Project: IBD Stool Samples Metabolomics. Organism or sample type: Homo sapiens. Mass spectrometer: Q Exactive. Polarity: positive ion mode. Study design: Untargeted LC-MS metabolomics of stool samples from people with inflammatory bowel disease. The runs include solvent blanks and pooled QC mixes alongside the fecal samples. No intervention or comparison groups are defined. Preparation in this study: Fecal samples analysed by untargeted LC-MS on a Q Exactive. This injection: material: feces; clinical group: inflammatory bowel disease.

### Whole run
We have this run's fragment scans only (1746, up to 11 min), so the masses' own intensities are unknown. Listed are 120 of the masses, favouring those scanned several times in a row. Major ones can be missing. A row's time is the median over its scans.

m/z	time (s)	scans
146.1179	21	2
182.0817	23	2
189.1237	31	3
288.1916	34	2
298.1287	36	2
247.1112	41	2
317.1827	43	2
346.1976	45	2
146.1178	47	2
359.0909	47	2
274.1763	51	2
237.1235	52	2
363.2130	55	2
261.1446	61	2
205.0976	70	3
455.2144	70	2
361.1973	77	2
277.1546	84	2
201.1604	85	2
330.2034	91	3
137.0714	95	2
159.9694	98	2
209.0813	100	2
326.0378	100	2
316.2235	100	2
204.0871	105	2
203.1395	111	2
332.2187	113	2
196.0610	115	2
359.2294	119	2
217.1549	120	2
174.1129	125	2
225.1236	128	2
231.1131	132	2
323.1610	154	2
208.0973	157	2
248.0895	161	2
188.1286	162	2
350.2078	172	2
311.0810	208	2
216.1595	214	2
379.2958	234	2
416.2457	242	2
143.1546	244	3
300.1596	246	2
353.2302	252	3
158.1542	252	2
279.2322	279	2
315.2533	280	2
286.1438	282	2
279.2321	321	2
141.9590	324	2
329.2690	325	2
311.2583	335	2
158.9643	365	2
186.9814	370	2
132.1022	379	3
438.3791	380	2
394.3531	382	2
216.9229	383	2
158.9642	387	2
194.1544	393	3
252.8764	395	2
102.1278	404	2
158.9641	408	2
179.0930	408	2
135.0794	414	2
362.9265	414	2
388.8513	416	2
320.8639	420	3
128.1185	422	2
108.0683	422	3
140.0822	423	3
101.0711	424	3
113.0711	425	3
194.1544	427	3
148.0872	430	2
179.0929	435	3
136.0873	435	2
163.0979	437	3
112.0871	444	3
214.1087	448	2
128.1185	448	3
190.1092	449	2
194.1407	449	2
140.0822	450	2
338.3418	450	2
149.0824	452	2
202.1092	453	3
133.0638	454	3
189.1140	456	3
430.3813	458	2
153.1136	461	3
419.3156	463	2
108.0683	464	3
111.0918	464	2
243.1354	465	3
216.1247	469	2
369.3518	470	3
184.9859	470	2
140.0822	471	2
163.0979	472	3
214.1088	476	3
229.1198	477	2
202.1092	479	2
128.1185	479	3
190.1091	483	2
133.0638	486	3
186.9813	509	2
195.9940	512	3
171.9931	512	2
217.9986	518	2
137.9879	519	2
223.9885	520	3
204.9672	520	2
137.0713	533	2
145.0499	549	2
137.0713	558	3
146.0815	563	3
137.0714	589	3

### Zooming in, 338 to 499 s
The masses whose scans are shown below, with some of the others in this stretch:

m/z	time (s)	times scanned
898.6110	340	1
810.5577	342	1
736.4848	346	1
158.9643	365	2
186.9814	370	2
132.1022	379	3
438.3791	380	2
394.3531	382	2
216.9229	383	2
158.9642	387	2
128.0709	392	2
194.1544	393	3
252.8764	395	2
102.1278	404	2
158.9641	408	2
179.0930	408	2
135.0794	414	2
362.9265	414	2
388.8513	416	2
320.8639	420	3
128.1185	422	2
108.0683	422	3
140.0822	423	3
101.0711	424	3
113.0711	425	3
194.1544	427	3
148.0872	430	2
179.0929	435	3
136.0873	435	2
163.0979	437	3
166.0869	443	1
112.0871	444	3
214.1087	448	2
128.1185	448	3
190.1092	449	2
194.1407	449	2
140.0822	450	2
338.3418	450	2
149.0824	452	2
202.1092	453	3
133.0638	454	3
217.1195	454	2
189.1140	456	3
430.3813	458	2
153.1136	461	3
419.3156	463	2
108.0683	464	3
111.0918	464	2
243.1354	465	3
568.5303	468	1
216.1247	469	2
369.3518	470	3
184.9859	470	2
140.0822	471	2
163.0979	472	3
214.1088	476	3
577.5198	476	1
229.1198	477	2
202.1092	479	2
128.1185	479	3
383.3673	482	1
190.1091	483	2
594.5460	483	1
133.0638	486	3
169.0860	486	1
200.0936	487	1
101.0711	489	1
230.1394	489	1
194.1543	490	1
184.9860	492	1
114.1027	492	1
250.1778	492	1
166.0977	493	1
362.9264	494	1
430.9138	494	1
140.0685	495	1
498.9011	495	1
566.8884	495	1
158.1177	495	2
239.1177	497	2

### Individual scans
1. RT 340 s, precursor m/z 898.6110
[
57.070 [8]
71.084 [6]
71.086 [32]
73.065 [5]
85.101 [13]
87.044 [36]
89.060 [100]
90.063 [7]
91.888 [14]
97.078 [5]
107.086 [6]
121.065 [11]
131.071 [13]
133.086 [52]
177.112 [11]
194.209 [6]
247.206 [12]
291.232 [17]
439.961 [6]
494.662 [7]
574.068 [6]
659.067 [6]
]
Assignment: [M+NH4]+ of C45H84O16; a weak lead is CCCCCCCCCc1ccc(OCCOCCOCCOCCOCCOCCOCCOCCOCCOCCOCCOCCOCCOCCOCCO)cc1 or something close to it. Confidence 0.52. Class: Phenol ethers.
Assigned peaks: 57.070 C4H9+; 71.086 C5H11+; 73.065 C4H9O+; 85.101 C6H13+; 87.044 C4H7O2+; 89.060 C4H9O2+; 107.086 C8H11+; 121.065 C8H9O+; 131.071 C6H11O3+; 133.086 C6H13O3+; 177.112 C8H17O4+; 247.206 C17H27O+; 291.232 C19H31O2+
Structure candidates for C45H84O16 [M+NH4]+, most likely first: CCCCCCCCCc1ccc(OCCOCCOCCOCCOCCOCCOCCOCCOCCOCCOCCOCCOCCOCCOCCO)cc1 (38%); CCCCCCCCCc1ccccc1OCCOCCOCCOCCOCCOCCOCCOCCOCCOCCOCCOCCOCCOCCOCCO (6%); CCC(C)CCC(CC)c1ccc(OCCOCCOCCOCCOCCOCCOCCOCCOCCOCCOCCOCCOCCOCCOCCO)cc1 (4%); CCCCCCC(C)(C)c1ccc(OCCOCCOCCOCCOCCOCCOCCOCCOCCOCCOCCOCCOCCOCCOCCO)cc1 (4%); CCCCCC(C)(CC)c1ccc(OCCOCCOCCOCCOCCOCCOCCOCCOCCOCCOCCOCCOCCOCCOCCO)cc1 (3%); none of these (45%)

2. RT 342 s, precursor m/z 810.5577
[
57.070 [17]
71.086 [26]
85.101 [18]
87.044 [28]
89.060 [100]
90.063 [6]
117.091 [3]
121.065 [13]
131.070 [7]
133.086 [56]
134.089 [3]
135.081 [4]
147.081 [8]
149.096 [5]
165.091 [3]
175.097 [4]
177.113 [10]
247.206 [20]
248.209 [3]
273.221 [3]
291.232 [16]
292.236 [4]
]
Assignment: [M+NH4]+ of C41H76O14; a weak lead is CCCCCCCCCc1ccc(OCCOCCOCCOCCOCCOCCOCCOCCOCCOCCOCCOCCOCCO)cc1 or something close to it. Confidence 0.52.
Assigned peaks: 57.070 C4H9+; 71.086 C5H11+; 85.101 C6H13+; 87.044 C4H7O2+; 89.060 C4H9O2+; 121.065 C8H9O+; 131.070 C6H11O3+; 133.086 C6H13O3+; 135.081 C9H11O+; 147.081 C10H11O+; 149.096 C10H13O+; 175.097 C8H15O4+; 177.113 C8H17O4+; 247.206 C17H27O+; 291.232 C19H31O2+
Structure candidates for C41H76O14 [M+NH4]+, most likely first: CCCCCCCCCc1ccc(OCCOCCOCCOCCOCCOCCOCCOCCOCCOCCOCCOCCOCCO)cc1 (23%); CCCCCCC(C)(C)c1ccc(OCCOCCOCCOCCOCCOCCOCCOCCOCCOCCOCCOCCOCCO)cc1 (5%); CCC(C)CCC(CC)c1ccc(OCCOCCOCCOCCOCCOCCOCCOCCOCCOCCOCCOCCOCCO)cc1 (5%); CCCCCC(C)(CC)c1ccc(OCCOCCOCCOCCOCCOCCOCCOCCOCCOCCOCCOCCOCCO)cc1 (3%); none of these (64%)

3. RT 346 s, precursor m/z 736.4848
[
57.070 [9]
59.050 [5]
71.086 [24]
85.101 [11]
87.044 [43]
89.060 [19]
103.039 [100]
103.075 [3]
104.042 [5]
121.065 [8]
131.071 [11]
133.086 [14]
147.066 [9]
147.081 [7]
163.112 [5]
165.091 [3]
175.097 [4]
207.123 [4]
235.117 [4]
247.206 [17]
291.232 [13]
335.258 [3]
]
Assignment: Likely formula C37H66O13 ([M+NH4]+, ion C37H70NO13+). Confidence 0.99. Class: Phenol ethers.
Assigned peaks: 57.070 C4H9+; 59.050 C3H7O+; 71.086 C5H11+; 85.101 C6H13+; 87.044 C4H7O2+; 89.060 C4H9O2+; 103.039 C4H7O3+; 121.065 C8H9O+; 131.071 C6H11O3+; 133.086 C6H13O3+; 147.066 C6H11O4+; 147.081 C10H11O+; 163.112 C11H15O+; 247.206 C17H27O+; 291.232 C19H31O2+
Structure candidates for C37H66O13 [M+NH4]+, most likely first: CCCCCCCCCc1ccc(OCCOCCOCCOCCOCCOCCOCCOCCOCCOCCOCC(=O)O)cc1 (45%); CCC(C)CCC(CC)c1ccc(OCCOCCOCCOCCOCCOCCOCCOCCOCCOCCOCC(=O)O)cc1 (7%); none of these (48%)

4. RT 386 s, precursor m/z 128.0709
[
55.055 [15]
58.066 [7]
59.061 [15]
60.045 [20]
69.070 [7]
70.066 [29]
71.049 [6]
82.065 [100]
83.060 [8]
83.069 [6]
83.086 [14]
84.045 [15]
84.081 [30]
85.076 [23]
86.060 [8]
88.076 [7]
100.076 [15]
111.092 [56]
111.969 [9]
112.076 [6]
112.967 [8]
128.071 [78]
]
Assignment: Ion formula C6H10NO2+; adduct and structure open. Confidence 1.00.
Assigned peaks: 55.055 C4H7+; 58.066 C3H8N+; 60.045 C2H6NO+; 69.070 C5H9+; 70.066 C4H8N+; 71.049 C4H7O+; 82.065 C5H8N+; 84.045 C4H6NO+; 84.081 C5H10N+; 86.060 C4H8NO+; 100.076 C5H10NO+; 128.071 C6H10NO2+ (precursor)
Structure candidates, most likely first: N-Isobutyrylglycine, CC(C)C(=O)NCC(=O)O as [M+H-H2O]+ (11%); N-butyrylglycine, CCCC(=O)NCC(=O)O as [M+H-H2O]+ (4%); Baikiain, O=C(O)C1CC=CCN1 as [M+H]+ (3%); none of these (82%)

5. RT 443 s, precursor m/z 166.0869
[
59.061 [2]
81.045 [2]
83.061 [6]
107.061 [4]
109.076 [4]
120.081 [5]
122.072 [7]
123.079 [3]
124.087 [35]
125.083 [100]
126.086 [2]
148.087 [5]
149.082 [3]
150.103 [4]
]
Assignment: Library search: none. No formula scored well. By mass alone: 125.083 C5H9N4+, 124.087 C6H10N3+, 122.072 C6H8N3+, 120.081 C8H10N+.

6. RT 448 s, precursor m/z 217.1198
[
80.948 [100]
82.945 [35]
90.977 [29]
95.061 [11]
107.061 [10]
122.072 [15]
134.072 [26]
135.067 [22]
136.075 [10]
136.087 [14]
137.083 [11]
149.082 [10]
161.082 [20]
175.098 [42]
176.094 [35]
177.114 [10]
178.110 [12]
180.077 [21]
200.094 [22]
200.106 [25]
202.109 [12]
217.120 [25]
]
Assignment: Ion formula probably C10H13N6+. The call may need more than this one scan. Confidence 0.82.
Assigned peaks: 95.061 C5H7N2+; 107.061 C6H7N2+; 122.072 C6H8N3+; 134.072 C7H8N3+; 135.067 C6H7N4+; 136.087 C7H10N3+; 137.083 C6H9N4+; 149.082 C7H9N4+; 161.082 C8H9N4+; 175.098 C9H11N4+; 176.094 C8H10N5+; 178.110 C8H12N5+; 200.094 C10H10N5+; 217.120 C10H13N6+ (precursor)

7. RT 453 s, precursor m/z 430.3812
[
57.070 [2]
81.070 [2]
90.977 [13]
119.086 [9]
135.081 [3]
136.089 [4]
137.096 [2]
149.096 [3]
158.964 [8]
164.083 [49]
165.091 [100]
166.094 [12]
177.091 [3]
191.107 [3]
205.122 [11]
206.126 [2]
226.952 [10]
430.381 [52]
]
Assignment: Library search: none. No formula scored well. By mass alone: 165.091 C10H13O2+, 119.086 C9H11+.

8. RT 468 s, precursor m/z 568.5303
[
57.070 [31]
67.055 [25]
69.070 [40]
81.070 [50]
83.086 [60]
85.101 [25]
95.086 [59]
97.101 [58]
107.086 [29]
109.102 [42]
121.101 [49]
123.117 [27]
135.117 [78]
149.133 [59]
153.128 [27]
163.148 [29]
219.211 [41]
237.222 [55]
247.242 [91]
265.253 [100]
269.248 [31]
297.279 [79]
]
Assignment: Ion formula C35H70NO4+; adduct and structure open. Confidence 1.00. Class: Fatty Acyls.
Assigned peaks: 57.070 C4H9+; 67.055 C5H7+; 69.070 C5H9+; 81.070 C6H9+; 83.086 C6H11+; 85.101 C6H13+; 95.086 C7H11+; 97.101 C7H13+; 107.086 C8H11+; 109.102 C8H13+; 121.101 C9H13+; 123.117 C9H15+; 135.117 C10H15+; 149.133 C11H17+; 153.128 C10H17O+; 163.148 C12H19+; 219.211 C16H27+; 237.222 C16H29O+; 247.242 C18H31+; 265.253 C18H33O+; 269.248 C17H33O2+; 297.279 C19H37O2+

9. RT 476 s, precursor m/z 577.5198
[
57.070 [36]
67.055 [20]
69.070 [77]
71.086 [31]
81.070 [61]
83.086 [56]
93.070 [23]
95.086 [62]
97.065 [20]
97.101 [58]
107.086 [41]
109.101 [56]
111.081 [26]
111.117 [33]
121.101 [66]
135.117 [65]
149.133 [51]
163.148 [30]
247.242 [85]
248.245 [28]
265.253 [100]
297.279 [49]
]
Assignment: Ion formula probably C37H69O4+. Confidence 0.86.
Assigned peaks: 57.070 C4H9+; 67.055 C5H7+; 69.070 C5H9+; 71.086 C5H11+; 81.070 C6H9+; 83.086 C6H11+; 93.070 C7H9+; 95.086 C7H11+; 97.065 C6H9O+; 97.101 C7H13+; 107.086 C8H11+; 109.101 C8H13+; 111.081 C7H11O+; 111.117 C8H15+; 121.101 C9H13+; 135.117 C10H15+; 149.133 C11H17+; 163.148 C12H19+; 247.242 C18H31+; 265.253 C18H33O+; 297.279 C19H37O2+

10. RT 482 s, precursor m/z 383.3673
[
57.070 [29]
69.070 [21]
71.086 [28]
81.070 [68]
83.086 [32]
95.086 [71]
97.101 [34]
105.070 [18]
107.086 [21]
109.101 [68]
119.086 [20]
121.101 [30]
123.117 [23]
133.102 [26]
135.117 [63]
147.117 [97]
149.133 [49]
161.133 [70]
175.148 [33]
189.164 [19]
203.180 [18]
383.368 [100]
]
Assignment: Ion formula C28H47+; adduct and structure open. Confidence 1.00. Class: Steroids and steroid derivatives.
Assigned peaks: 57.070 C4H9+; 69.070 C5H9+; 71.086 C5H11+; 81.070 C6H9+; 83.086 C6H11+; 95.086 C7H11+; 97.101 C7H13+; 105.070 C8H9+; 107.086 C8H11+; 109.101 C8H13+; 119.086 C9H11+; 121.101 C9H13+; 123.117 C9H15+; 133.102 C10H13+; 135.117 C10H15+; 147.117 C11H15+; 149.133 C11H17+; 161.133 C12H17+; 175.148 C13H19+; 189.164 C14H21+; 203.180 C15H23+; 383.368 C28H47+ (precursor)

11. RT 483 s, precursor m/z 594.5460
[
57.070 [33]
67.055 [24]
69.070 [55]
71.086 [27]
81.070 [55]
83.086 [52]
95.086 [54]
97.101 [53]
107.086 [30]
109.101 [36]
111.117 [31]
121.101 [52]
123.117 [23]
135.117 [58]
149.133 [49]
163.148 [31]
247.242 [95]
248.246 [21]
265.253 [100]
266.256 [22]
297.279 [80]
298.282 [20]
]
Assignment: Ion formula C37H72NO4+; adduct and structure open. Confidence 1.00. Class: Fatty Acyls.
Assigned peaks: 57.070 C4H9+; 67.055 C5H7+; 69.070 C5H9+; 71.086 C5H11+; 81.070 C6H9+; 83.086 C6H11+; 95.086 C7H11+; 97.101 C7H13+; 107.086 C8H11+; 109.101 C8H13+; 111.117 C8H15+; 121.101 C9H13+; 123.117 C9H15+; 135.117 C10H15+; 149.133 C11H17+; 163.148 C12H19+; 247.242 C18H31+; 265.253 C18H33O+; 297.279 C19H37O2+

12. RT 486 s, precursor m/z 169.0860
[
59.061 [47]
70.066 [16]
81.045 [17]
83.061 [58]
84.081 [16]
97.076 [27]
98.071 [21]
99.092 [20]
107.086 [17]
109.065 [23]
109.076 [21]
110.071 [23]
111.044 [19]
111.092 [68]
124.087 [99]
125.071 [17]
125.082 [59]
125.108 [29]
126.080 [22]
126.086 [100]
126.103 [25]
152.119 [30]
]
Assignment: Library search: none. No formula scored well. Neutral losses: HNCO to 126.080, C2H4O2 to 109.065. By mass alone: 125.071 C6H9N2O+, 124.087 C6H10N3+, 111.092 C6H11N2+, 111.044 C6H7O2+, 110.071 C5H8N3+, 109.076 C6H9N2+, 109.065 C7H9O+, 107.086 C8H11+, 99.092 C5H11N2+, 98.071 C4H8N3+, 97.076 C5H9N2+, 59.061 C2H7N2+. Possible markers: 110.071 (histidine immonium).

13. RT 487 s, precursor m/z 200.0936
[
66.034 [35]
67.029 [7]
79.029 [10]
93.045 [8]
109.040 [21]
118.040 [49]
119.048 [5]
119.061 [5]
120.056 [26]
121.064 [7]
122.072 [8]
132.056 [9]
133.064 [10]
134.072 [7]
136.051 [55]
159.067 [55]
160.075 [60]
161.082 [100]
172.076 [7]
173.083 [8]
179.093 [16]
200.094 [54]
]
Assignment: Ion formula probably C10H10N5+. The call may need more than this one scan. Confidence 0.78.
Assigned peaks: 66.034 C4H4N+; 67.029 C3H3N2+; 79.029 C4H3N2+; 93.045 C5H5N2+; 118.040 C6H4N3+; 119.061 C7H7N2+; 120.056 C6H6N3+; 122.072 C6H8N3+; 132.056 C7H6N3+; 134.072 C7H8N3+; 159.067 C8H7N4+; 160.075 C8H8N4+•; 161.082 C8H9N4+; 173.083 C9H9N4+; 200.094 C10H10N5+ (precursor)

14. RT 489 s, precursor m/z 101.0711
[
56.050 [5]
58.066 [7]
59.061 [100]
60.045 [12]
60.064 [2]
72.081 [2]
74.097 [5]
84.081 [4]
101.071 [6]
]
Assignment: Likely formula C4H8N2O ([M+H]+, ion C4H9N2O+). Confidence 0.81.
Assigned peaks: 56.050 C3H6N+; 58.066 C3H8N+; 59.061 C2H7N2+; 60.045 C2H6NO+; 101.071 C4H9N2O+ (precursor)

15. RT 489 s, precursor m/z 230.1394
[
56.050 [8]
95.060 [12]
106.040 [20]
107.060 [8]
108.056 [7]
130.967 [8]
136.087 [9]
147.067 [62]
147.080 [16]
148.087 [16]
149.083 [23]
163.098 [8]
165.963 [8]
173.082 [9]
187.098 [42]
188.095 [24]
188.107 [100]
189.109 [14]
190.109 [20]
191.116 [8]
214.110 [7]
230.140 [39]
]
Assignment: Ion formula probably C12H16N5+. A better scan would help confirm this. Confidence 0.69.
Assigned peaks: 56.050 C3H6N+; 95.060 C5H7N2+; 106.040 C5H4N3+; 107.060 C6H7N2+; 108.056 C5H6N3+; 136.087 C7H10N3+; 147.067 C7H7N4+; 147.080 C8H9N3+•; 148.087 C8H10N3+; 149.083 C7H9N4+; 163.098 C8H11N4+; 173.082 C9H9N4+; 187.098 C10H11N4+; 188.107 C10H12N4+•; 214.110 C11H12N5+; 230.140 C12H16N5+ (precursor)

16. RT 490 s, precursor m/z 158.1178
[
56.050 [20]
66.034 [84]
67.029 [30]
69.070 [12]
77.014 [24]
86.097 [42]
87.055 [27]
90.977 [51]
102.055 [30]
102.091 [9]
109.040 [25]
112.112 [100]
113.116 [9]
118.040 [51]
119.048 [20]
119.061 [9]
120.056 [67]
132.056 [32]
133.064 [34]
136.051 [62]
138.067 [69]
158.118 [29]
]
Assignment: Likely formula C8H15NO2 ([M+H]+, ion C8H16NO2+). Some main peaks are unassigned, so the spectrum may be mixed.

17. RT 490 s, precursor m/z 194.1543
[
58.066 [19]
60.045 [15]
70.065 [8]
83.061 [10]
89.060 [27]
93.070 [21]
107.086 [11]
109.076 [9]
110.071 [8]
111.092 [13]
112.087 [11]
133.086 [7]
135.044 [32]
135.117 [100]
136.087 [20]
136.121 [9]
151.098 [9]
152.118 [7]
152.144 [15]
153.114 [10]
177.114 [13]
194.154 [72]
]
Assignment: Likely formula C12H19NO ([M+H]+, ion C12H20NO+). A better scan would help confirm this. Confidence 0.79.
Assigned peaks: 58.066 C3H8N+; 60.045 C2H6NO+; 70.065 C4H8N+; 93.070 C7H9+; 107.086 C8H11+; 135.117 C10H15+; 152.144 C10H18N+; 194.154 C12H20NO+ (precursor)

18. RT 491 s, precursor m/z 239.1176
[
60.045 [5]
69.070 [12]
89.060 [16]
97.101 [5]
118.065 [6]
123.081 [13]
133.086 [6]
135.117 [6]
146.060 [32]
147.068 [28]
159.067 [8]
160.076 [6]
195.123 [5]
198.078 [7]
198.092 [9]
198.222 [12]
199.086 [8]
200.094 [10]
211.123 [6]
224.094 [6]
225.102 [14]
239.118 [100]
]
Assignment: Ion formula probably C15H15N2O+. A better scan would help confirm this. Confidence 0.73.
Assigned peaks: 60.045 C2H6NO+; 69.070 C5H9+; 118.065 C8H8N+; 123.081 C8H11O+; 146.060 C9H8NO+; 147.068 C9H9NO+•; 160.076 C10H10NO+; 198.092 C13H12NO+; 211.123 C14H15N2+; 224.094 C14H12N2O+•; 225.102 C14H13N2O+; 239.118 C15H15N2O+ (precursor)

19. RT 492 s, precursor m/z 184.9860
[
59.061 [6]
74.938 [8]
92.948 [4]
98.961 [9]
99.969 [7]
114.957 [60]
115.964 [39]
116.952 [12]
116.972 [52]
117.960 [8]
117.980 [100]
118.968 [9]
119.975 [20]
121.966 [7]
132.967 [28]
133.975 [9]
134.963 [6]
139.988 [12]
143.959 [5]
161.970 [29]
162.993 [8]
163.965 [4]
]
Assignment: Reads as inorganic or metal-containing ion. A better scan would help confirm this. Confidence 0.78.

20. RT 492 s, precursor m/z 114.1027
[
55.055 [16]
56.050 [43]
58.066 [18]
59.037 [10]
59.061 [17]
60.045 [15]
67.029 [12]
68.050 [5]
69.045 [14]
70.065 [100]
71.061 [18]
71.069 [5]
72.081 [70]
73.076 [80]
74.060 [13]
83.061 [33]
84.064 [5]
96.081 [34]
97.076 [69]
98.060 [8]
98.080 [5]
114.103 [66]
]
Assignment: Ion formula C5H12N3+; adduct and structure open. Confidence 1.00.
Assigned peaks: 55.055 C4H7+; 56.050 C3H6N+; 58.066 C3H8N+; 59.061 C2H7N2+; 68.050 C4H6N+; 69.045 C3H5N2+; 70.065 C4H8N+; 71.061 C3H7N2+; 72.081 C4H10N+; 73.076 C3H9N2+; 83.061 C4H7N2+; 97.076 C5H9N2+; 114.103 C5H12N3+ (precursor)

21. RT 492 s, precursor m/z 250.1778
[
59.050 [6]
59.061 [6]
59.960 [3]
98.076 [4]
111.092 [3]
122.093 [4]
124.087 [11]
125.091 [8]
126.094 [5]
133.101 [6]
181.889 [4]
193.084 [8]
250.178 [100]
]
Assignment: Ion formula C13H25NNaO2+; adduct and structure open. Another ion of the same compound would help confirm this.

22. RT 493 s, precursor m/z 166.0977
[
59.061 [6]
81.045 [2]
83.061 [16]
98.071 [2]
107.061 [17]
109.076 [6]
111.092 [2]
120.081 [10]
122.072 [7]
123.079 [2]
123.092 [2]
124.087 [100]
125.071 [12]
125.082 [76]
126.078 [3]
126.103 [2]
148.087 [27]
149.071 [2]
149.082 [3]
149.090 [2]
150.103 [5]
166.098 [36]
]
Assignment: Likely formula C8H11N3O ([M+H]+, ion C8H12N3O+). Confidence 0.88.
Assigned peaks: 59.061 C2H7N2+; 83.061 C4H7N2+; 107.061 C6H7N2+; 109.076 C6H9N2+; 122.072 C6H8N3+; 124.087 C6H10N3+; 125.071 C6H9N2O+; 148.087 C8H10N3+; 166.098 C8H12N3O+ (precursor)
Structure candidates for C8H11N3O [M+H]+, most likely first: N-(2,5-dimethylpyrimidin-4-yl)acetamide, CC(=O)Nc1nc(C)ncc1C (in silico) (9%); CC(=O)Nc1cnc(C)nc1C (in silico) (4%); CC(=O)Nc1nc(C)cnc1C (in silico) (4%); none of these (83%)

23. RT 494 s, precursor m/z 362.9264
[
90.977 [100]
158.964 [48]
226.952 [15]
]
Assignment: Reads as salt cluster ion. Confidence 0.94.

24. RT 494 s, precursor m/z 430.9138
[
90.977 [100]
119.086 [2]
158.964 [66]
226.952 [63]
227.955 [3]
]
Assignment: Reads as salt cluster ion. Confidence 0.84.

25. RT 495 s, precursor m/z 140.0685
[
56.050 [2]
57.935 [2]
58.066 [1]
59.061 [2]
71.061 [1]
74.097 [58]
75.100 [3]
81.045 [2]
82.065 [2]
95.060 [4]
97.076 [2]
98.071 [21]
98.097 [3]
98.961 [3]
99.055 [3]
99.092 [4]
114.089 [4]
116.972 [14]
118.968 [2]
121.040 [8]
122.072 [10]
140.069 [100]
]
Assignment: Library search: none. No formula scored well. By mass alone: 98.071 C4H8N3+, 95.060 C5H7N2+.

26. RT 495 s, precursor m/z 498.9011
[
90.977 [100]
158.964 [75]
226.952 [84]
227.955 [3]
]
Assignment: Reads as salt cluster ion. Confidence 0.96.

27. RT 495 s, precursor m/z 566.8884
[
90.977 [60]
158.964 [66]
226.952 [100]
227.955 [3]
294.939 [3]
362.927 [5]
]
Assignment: Reads as salt cluster ion. Confidence 0.80.

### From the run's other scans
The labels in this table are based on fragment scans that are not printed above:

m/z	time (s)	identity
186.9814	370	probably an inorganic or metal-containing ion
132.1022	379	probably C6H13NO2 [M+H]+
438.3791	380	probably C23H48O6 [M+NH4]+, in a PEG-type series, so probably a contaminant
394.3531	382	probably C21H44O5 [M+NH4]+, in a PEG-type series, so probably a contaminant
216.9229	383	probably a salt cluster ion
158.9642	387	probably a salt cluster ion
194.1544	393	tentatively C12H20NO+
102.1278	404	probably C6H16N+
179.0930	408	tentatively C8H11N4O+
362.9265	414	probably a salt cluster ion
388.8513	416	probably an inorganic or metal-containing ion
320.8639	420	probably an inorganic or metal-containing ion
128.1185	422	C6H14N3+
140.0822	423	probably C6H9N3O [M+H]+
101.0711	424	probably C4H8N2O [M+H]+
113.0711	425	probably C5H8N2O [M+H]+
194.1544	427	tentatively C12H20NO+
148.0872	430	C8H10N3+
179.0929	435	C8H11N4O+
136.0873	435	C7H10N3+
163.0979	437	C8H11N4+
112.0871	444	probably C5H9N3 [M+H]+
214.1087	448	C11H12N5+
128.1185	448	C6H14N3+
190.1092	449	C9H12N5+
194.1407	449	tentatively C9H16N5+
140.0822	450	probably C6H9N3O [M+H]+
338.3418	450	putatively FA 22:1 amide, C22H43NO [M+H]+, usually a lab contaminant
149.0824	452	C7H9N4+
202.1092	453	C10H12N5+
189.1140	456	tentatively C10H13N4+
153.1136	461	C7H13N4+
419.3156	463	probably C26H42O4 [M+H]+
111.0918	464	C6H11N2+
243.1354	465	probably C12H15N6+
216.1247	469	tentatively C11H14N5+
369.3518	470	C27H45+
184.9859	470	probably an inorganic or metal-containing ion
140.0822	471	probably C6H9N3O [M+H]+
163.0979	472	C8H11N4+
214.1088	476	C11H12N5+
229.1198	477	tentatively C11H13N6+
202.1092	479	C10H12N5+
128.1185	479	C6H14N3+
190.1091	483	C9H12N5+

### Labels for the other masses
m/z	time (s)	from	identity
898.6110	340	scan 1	tentatively CCCCCCCCCc1ccc(OCCOCCOCCOCCOCCOCCOCCOCCOCCOCCOCCOCCOCCOCCOCCO)cc1 or an isomer, C45H84O16 [M+NH4]+, usually a lab contaminant
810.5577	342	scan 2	tentatively CCCCCCCCCc1ccc(OCCOCCOCCOCCOCCOCCOCCOCCOCCOCCOCCOCCOCCO)cc1 or an isomer, C41H76O14 [M+NH4]+, usually a lab contaminant
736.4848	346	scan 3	probably C37H66O13 [M+NH4]+, in a PEG-type series, so probably a contaminant
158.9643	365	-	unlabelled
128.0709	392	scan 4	C6H10NO2+
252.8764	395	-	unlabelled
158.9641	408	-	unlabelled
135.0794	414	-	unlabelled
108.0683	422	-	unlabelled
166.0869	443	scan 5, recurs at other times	unlabelled (perhaps background, or a peak's tail)
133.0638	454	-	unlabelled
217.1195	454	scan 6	tentatively C10H13N6+
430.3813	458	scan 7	unlabelled
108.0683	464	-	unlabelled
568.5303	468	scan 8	C35H70NO4+
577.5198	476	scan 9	tentatively C37H69O4+
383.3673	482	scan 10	C28H47+
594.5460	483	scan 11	C37H72NO4+
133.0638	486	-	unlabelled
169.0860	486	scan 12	unlabelled
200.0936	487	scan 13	tentatively C10H10N5+
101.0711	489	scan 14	probably C4H8N2O [M+H]+
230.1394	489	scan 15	tentatively C12H16N5+
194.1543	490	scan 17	probably C12H19NO [M+H]+
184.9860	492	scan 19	probably an inorganic or metal-containing ion
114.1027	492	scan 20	C5H12N3+
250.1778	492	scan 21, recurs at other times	probably C13H25NNaO2+ (perhaps background, or a peak's tail)
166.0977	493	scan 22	probably C8H11N3O [M+H]+
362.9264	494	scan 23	probably a salt cluster ion
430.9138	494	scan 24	probably a salt cluster ion
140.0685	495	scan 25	unlabelled
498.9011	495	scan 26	probably a salt cluster ion
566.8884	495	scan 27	probably a salt cluster ion
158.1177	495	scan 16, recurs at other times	probably C8H15NO2 [M+H]+ (the spectrum may be mixed) (perhaps background, or a peak's tail)
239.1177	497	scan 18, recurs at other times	tentatively C15H15N2O+ (perhaps background, or a peak's tail)